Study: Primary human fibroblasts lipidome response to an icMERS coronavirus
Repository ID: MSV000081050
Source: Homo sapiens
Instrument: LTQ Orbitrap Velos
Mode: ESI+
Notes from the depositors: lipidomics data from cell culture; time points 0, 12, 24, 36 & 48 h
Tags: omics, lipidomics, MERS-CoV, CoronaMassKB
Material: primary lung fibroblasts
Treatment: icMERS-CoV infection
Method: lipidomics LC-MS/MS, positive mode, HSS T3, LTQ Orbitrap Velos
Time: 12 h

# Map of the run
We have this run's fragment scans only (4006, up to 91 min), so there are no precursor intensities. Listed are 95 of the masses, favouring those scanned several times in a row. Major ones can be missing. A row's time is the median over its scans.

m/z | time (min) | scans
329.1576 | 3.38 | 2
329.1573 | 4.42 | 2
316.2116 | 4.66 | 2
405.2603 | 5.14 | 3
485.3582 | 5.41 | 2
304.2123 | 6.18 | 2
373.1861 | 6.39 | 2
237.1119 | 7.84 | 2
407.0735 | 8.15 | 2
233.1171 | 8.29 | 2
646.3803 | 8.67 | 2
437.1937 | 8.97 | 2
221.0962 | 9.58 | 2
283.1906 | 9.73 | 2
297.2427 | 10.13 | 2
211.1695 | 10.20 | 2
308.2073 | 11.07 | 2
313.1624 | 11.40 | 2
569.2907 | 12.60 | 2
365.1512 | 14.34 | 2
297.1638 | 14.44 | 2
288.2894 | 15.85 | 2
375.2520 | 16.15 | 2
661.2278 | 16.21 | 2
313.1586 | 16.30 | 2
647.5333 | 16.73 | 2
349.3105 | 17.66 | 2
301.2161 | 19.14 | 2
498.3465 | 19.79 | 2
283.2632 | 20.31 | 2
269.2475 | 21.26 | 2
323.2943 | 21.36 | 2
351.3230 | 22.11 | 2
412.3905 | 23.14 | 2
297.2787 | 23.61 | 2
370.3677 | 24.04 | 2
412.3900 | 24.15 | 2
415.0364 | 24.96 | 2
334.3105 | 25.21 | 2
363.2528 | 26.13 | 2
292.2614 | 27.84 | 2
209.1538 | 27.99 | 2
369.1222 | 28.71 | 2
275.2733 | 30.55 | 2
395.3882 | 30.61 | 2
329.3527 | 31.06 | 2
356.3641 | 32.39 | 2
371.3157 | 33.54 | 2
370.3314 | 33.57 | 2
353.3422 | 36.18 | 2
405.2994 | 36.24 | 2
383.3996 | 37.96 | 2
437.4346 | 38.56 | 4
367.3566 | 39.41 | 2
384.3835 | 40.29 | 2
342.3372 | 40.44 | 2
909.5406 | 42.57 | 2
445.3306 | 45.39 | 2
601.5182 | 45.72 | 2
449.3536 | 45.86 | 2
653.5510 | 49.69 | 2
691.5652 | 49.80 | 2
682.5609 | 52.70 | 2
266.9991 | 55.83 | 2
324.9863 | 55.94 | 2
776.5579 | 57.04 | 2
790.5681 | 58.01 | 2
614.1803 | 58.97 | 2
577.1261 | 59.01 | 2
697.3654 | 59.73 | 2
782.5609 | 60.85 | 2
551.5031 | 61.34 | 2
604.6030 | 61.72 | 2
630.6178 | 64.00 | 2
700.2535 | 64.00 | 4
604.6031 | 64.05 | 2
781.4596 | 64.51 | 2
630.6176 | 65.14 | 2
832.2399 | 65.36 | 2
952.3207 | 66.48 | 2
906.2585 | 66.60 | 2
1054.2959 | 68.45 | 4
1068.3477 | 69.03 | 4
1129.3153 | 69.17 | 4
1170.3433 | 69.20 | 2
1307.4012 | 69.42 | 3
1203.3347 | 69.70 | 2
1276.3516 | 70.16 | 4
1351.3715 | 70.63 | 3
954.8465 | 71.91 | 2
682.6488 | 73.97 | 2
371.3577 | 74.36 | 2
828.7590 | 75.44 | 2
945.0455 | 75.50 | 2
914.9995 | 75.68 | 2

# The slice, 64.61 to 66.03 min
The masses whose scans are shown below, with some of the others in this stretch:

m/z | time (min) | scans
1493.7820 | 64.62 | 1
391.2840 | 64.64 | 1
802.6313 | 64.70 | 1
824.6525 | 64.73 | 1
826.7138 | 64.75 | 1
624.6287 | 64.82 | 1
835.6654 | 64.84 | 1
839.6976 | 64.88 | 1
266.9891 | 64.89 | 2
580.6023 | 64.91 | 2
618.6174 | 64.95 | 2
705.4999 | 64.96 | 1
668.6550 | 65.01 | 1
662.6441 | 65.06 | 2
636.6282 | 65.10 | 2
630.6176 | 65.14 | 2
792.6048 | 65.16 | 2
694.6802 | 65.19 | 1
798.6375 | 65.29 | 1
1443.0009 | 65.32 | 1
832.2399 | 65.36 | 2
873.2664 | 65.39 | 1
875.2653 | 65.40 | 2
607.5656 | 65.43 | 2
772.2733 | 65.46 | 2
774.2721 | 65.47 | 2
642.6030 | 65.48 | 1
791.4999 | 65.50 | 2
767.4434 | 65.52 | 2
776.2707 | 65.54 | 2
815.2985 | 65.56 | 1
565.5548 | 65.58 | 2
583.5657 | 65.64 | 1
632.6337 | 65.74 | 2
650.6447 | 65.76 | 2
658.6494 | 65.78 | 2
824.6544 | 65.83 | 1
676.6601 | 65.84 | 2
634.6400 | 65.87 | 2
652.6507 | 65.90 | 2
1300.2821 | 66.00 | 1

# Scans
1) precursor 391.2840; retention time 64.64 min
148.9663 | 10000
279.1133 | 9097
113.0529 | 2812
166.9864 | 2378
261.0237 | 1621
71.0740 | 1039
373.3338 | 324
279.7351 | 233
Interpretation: Best ion formula, uncertain: C24H39O4+. A better scan would help confirm this. Much of the strong signal is not assigned to this ion.

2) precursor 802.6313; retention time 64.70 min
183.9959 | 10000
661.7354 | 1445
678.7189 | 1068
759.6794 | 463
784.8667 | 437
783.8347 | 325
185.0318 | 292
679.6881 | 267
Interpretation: Best ion formula, uncertain: C45H89NO8P+. A better scan would help confirm this.

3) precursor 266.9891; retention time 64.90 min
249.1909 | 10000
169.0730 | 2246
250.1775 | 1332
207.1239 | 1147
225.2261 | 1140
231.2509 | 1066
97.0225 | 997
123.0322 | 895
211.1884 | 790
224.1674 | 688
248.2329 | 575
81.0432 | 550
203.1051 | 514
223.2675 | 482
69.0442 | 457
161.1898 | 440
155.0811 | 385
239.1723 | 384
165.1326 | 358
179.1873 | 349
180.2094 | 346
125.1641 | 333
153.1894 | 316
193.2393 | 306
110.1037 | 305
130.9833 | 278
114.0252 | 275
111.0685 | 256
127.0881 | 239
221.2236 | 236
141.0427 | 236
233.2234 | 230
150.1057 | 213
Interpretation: Likely inorganic or metal-containing ion. A better scan would help confirm this. Estimated probability 0.78.

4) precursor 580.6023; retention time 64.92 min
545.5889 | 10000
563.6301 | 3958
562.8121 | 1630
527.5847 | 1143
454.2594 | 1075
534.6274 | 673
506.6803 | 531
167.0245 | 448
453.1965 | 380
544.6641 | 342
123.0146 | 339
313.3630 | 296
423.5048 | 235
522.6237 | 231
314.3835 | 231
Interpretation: Best ion formula, uncertain: C38H78NO2+. Estimated probability 0.57.

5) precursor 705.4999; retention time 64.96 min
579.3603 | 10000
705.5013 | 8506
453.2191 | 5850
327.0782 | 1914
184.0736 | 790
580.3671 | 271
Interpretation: Best ion formula, uncertain: C45H70O4P+. A better scan would help confirm this. Estimated probability 0.69.
Fragment ions: 327.0782 = C18H16O4P+; 453.2191 = C27H34O4P+; 579.3603 = C36H52O4P+ (loss of C9H18); 705.5013 = C45H70O4P+ (precursor)
Chance of each structure for C45H69O4P [M+H]+: tris(4-nonylphenyl) phosphate, CCCCCCCCCc1ccc(OP(=O)(Oc2ccc(CCCCCCCCC)cc2)Oc2ccc(CCCCCCCCC)cc2)cc1 0.05; tris(2-nonylphenyl) phosphate, CCCCCCCCCc1ccccc1OP(=O)(Oc1ccccc1CCCCCCCCC)Oc1ccccc1CCCCCCCCC 0.05; none of these 0.90

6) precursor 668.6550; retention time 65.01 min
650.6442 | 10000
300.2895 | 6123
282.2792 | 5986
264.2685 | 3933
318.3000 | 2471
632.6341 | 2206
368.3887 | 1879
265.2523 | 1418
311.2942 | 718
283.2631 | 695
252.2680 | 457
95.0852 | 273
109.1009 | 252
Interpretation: Probably Cer 42:0;O3, C42H85NO4, as [M+H]+. Estimated probability 0.72.
Fragment ions: 252.2680 = C17H34N+; 264.2685 = C18H34N+; 265.2523 = C18H33O+; 282.2792 = C18H36NO+; 283.2631 = C18H35O2+; 300.2895 = C18H38NO2+; 311.2942 = C20H39O2+; 318.3000 = C18H40NO3+; 368.3887 = C24H50NO+; 632.6341 = C42H82NO2+ (loss of 2 H2O); 650.6442 = C42H84NO3+ (loss of H2O)

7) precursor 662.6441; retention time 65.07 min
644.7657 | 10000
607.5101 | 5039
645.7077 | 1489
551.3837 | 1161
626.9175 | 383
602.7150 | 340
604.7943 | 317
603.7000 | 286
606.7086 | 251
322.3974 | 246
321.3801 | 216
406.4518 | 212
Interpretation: Likely inorganic or metal-containing ion. Estimated probability 0.65.

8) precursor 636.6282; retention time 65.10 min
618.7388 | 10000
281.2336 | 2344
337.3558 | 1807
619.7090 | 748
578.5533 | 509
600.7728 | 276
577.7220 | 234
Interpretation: Best ion formula, uncertain: C41H82NO3+. A better scan would help confirm this. Much of the strong signal is not assigned to this ion.

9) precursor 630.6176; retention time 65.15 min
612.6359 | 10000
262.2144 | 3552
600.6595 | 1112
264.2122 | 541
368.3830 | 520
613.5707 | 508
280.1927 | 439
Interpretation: The ion is C42H80NO2+. A better scan would help confirm this. Much of the strong signal is not assigned to this ion.

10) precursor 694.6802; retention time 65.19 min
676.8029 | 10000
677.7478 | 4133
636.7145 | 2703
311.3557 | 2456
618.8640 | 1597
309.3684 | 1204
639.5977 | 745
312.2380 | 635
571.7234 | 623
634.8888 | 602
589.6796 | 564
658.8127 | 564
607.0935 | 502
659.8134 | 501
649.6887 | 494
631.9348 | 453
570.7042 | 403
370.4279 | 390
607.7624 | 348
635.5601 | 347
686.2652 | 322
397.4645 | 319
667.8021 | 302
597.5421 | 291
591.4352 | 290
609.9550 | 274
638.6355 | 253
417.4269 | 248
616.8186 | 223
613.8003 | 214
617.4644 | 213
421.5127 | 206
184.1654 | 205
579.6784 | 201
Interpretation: Likely inorganic or metal-containing ion. Estimated probability 0.65.

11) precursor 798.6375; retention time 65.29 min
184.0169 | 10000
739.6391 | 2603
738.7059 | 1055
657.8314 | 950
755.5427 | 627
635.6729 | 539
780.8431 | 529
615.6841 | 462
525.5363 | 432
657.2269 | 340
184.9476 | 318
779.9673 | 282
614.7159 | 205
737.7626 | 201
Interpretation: Best ion formula, uncertain: C46H89NO7P+.

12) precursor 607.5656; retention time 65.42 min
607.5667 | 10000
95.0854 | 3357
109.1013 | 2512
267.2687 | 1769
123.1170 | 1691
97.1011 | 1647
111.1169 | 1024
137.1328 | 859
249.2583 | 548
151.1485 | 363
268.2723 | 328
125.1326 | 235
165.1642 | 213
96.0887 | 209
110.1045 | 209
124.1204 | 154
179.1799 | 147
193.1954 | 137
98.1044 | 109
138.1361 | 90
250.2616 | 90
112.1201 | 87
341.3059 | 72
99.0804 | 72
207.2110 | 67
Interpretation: The ion is C39H75O4+. Estimated probability 1.00. Likely class: Glycerolipids.
Fragment ions: 95.0854 = C7H11+; 97.1011 = C7H13+; 109.1013 = C8H13+; 111.1169 = C8H15+; 123.1170 = C9H15+; 125.1326 = C9H17+; 137.1328 = C10H17+; 151.1485 = C11H19+; 165.1642 = C12H21+; 179.1799 = C13H23+; 193.1954 = C14H25+; 249.2583 = C18H33+; 267.2687 = C18H35O+; 607.5667 = C39H75O4+ (precursor)

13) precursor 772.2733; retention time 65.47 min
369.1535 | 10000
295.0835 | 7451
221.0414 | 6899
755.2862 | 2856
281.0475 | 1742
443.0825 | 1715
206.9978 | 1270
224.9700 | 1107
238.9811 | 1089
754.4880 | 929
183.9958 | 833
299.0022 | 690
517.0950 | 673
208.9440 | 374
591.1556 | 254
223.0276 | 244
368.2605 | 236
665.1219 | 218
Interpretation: Likely siloxane background ion. A better scan would help confirm this. Estimated probability 0.93.

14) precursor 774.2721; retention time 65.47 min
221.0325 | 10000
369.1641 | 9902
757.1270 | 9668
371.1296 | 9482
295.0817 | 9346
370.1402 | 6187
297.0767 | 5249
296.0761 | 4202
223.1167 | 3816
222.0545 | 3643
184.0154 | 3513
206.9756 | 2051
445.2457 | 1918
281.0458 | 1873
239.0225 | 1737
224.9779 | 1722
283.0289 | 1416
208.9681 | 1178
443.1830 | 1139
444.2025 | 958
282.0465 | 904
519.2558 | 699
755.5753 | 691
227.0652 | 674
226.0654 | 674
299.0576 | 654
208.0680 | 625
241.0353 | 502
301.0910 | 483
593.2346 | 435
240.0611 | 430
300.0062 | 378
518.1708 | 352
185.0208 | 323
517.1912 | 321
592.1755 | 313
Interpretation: Likely siloxane background ion. A better scan would help confirm this. Estimated probability 0.93.

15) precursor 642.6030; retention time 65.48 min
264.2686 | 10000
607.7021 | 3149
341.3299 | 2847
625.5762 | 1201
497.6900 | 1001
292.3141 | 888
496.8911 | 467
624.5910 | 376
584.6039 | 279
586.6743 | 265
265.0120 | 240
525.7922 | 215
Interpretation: Probably Cer 39:0;O4, C39H79NO5, as [M+H]+. Estimated probability 0.77.
Fragment ions: 264.2686 = C18H34N+; 625.5762 = C39H77O5+ (loss of NH3)

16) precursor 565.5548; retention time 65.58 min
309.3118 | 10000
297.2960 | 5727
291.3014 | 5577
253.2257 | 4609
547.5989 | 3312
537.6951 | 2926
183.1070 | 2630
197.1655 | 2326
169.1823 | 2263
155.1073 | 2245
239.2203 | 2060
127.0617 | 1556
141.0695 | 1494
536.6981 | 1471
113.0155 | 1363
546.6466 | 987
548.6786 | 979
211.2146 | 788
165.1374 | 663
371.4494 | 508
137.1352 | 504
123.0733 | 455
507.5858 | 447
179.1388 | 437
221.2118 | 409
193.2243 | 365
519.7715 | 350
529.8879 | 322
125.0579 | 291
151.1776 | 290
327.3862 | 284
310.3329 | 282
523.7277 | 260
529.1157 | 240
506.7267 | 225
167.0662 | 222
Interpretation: Best ion formula, uncertain: C37H73O3+. This ion alone may not settle the call. Much of the strong signal is not assigned to this ion.

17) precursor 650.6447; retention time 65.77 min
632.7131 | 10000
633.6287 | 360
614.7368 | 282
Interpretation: Best ion formula, uncertain: C42H84NO3+. Much of the strong signal is not assigned to this ion.

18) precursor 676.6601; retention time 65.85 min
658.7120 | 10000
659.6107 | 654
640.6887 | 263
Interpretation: Best ion formula, uncertain: C44H86NO3+. Much of the strong signal is not assigned to this ion.

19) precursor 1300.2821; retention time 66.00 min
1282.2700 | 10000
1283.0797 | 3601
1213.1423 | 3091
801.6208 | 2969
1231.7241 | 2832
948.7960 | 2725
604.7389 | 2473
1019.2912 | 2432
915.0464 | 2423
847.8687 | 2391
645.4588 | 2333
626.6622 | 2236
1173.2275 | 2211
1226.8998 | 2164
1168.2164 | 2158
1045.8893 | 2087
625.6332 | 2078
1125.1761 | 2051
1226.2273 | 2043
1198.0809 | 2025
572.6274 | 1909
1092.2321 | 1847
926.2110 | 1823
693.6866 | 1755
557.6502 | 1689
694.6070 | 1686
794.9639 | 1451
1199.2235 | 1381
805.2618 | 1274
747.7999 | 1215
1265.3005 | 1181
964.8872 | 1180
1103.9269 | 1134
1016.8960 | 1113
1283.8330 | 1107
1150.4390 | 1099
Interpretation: Best ion formula, uncertain: C84H167N2O6+. This ion alone may not settle the call. Much of the strong signal is not assigned to this ion.

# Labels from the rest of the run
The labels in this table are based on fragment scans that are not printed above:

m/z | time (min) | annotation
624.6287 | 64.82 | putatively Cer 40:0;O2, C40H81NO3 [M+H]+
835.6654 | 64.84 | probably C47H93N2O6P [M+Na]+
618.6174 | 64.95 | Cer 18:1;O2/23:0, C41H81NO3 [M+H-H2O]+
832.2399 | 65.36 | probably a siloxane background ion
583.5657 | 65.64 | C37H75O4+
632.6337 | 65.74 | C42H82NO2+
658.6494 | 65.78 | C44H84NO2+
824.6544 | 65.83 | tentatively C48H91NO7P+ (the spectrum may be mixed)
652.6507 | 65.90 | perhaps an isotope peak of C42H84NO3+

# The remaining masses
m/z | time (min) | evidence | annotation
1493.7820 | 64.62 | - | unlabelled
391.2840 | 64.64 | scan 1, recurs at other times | tentatively C24H39O4+ (the spectrum may be mixed) (perhaps background, or a peak's tail)
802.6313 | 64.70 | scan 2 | tentatively C45H89NO8P+
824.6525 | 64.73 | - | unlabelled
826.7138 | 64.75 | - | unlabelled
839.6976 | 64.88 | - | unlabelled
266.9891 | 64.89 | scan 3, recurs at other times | probably an inorganic or metal-containing ion (perhaps background, or a peak's tail)
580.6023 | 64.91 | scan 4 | tentatively C38H78NO2+
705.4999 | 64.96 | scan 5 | tentatively C45H70O4P+
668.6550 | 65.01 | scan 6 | likely Cer 42:0;O3, C42H85NO4 [M+H]+
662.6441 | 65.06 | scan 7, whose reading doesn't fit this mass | unlabelled
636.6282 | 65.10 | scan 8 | tentatively C41H82NO3+ (the spectrum may be mixed)
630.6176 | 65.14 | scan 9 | probably C42H80NO2+ (the spectrum may be mixed)
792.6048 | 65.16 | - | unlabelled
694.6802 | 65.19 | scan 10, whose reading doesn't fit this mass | unlabelled
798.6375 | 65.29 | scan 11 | tentatively C46H89NO7P+
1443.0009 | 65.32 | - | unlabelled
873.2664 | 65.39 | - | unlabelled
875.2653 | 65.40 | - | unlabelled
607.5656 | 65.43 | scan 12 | C39H75O4+
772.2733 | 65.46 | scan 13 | probably a siloxane background ion
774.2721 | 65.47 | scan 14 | probably a siloxane background ion
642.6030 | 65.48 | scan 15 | likely Cer 39:0;O4, C39H79NO5 [M+H]+
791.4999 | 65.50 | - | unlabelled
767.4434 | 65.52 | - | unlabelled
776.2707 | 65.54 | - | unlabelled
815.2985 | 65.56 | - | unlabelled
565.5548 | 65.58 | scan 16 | tentatively C37H73O3+ (the spectrum may be mixed)
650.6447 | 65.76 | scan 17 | tentatively C42H84NO3+ (the spectrum may be mixed)
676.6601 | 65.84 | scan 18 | tentatively C44H86NO3+ (the spectrum may be mixed)
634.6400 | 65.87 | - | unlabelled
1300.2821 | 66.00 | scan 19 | tentatively C84H167N2O6+ (the spectrum may be mixed)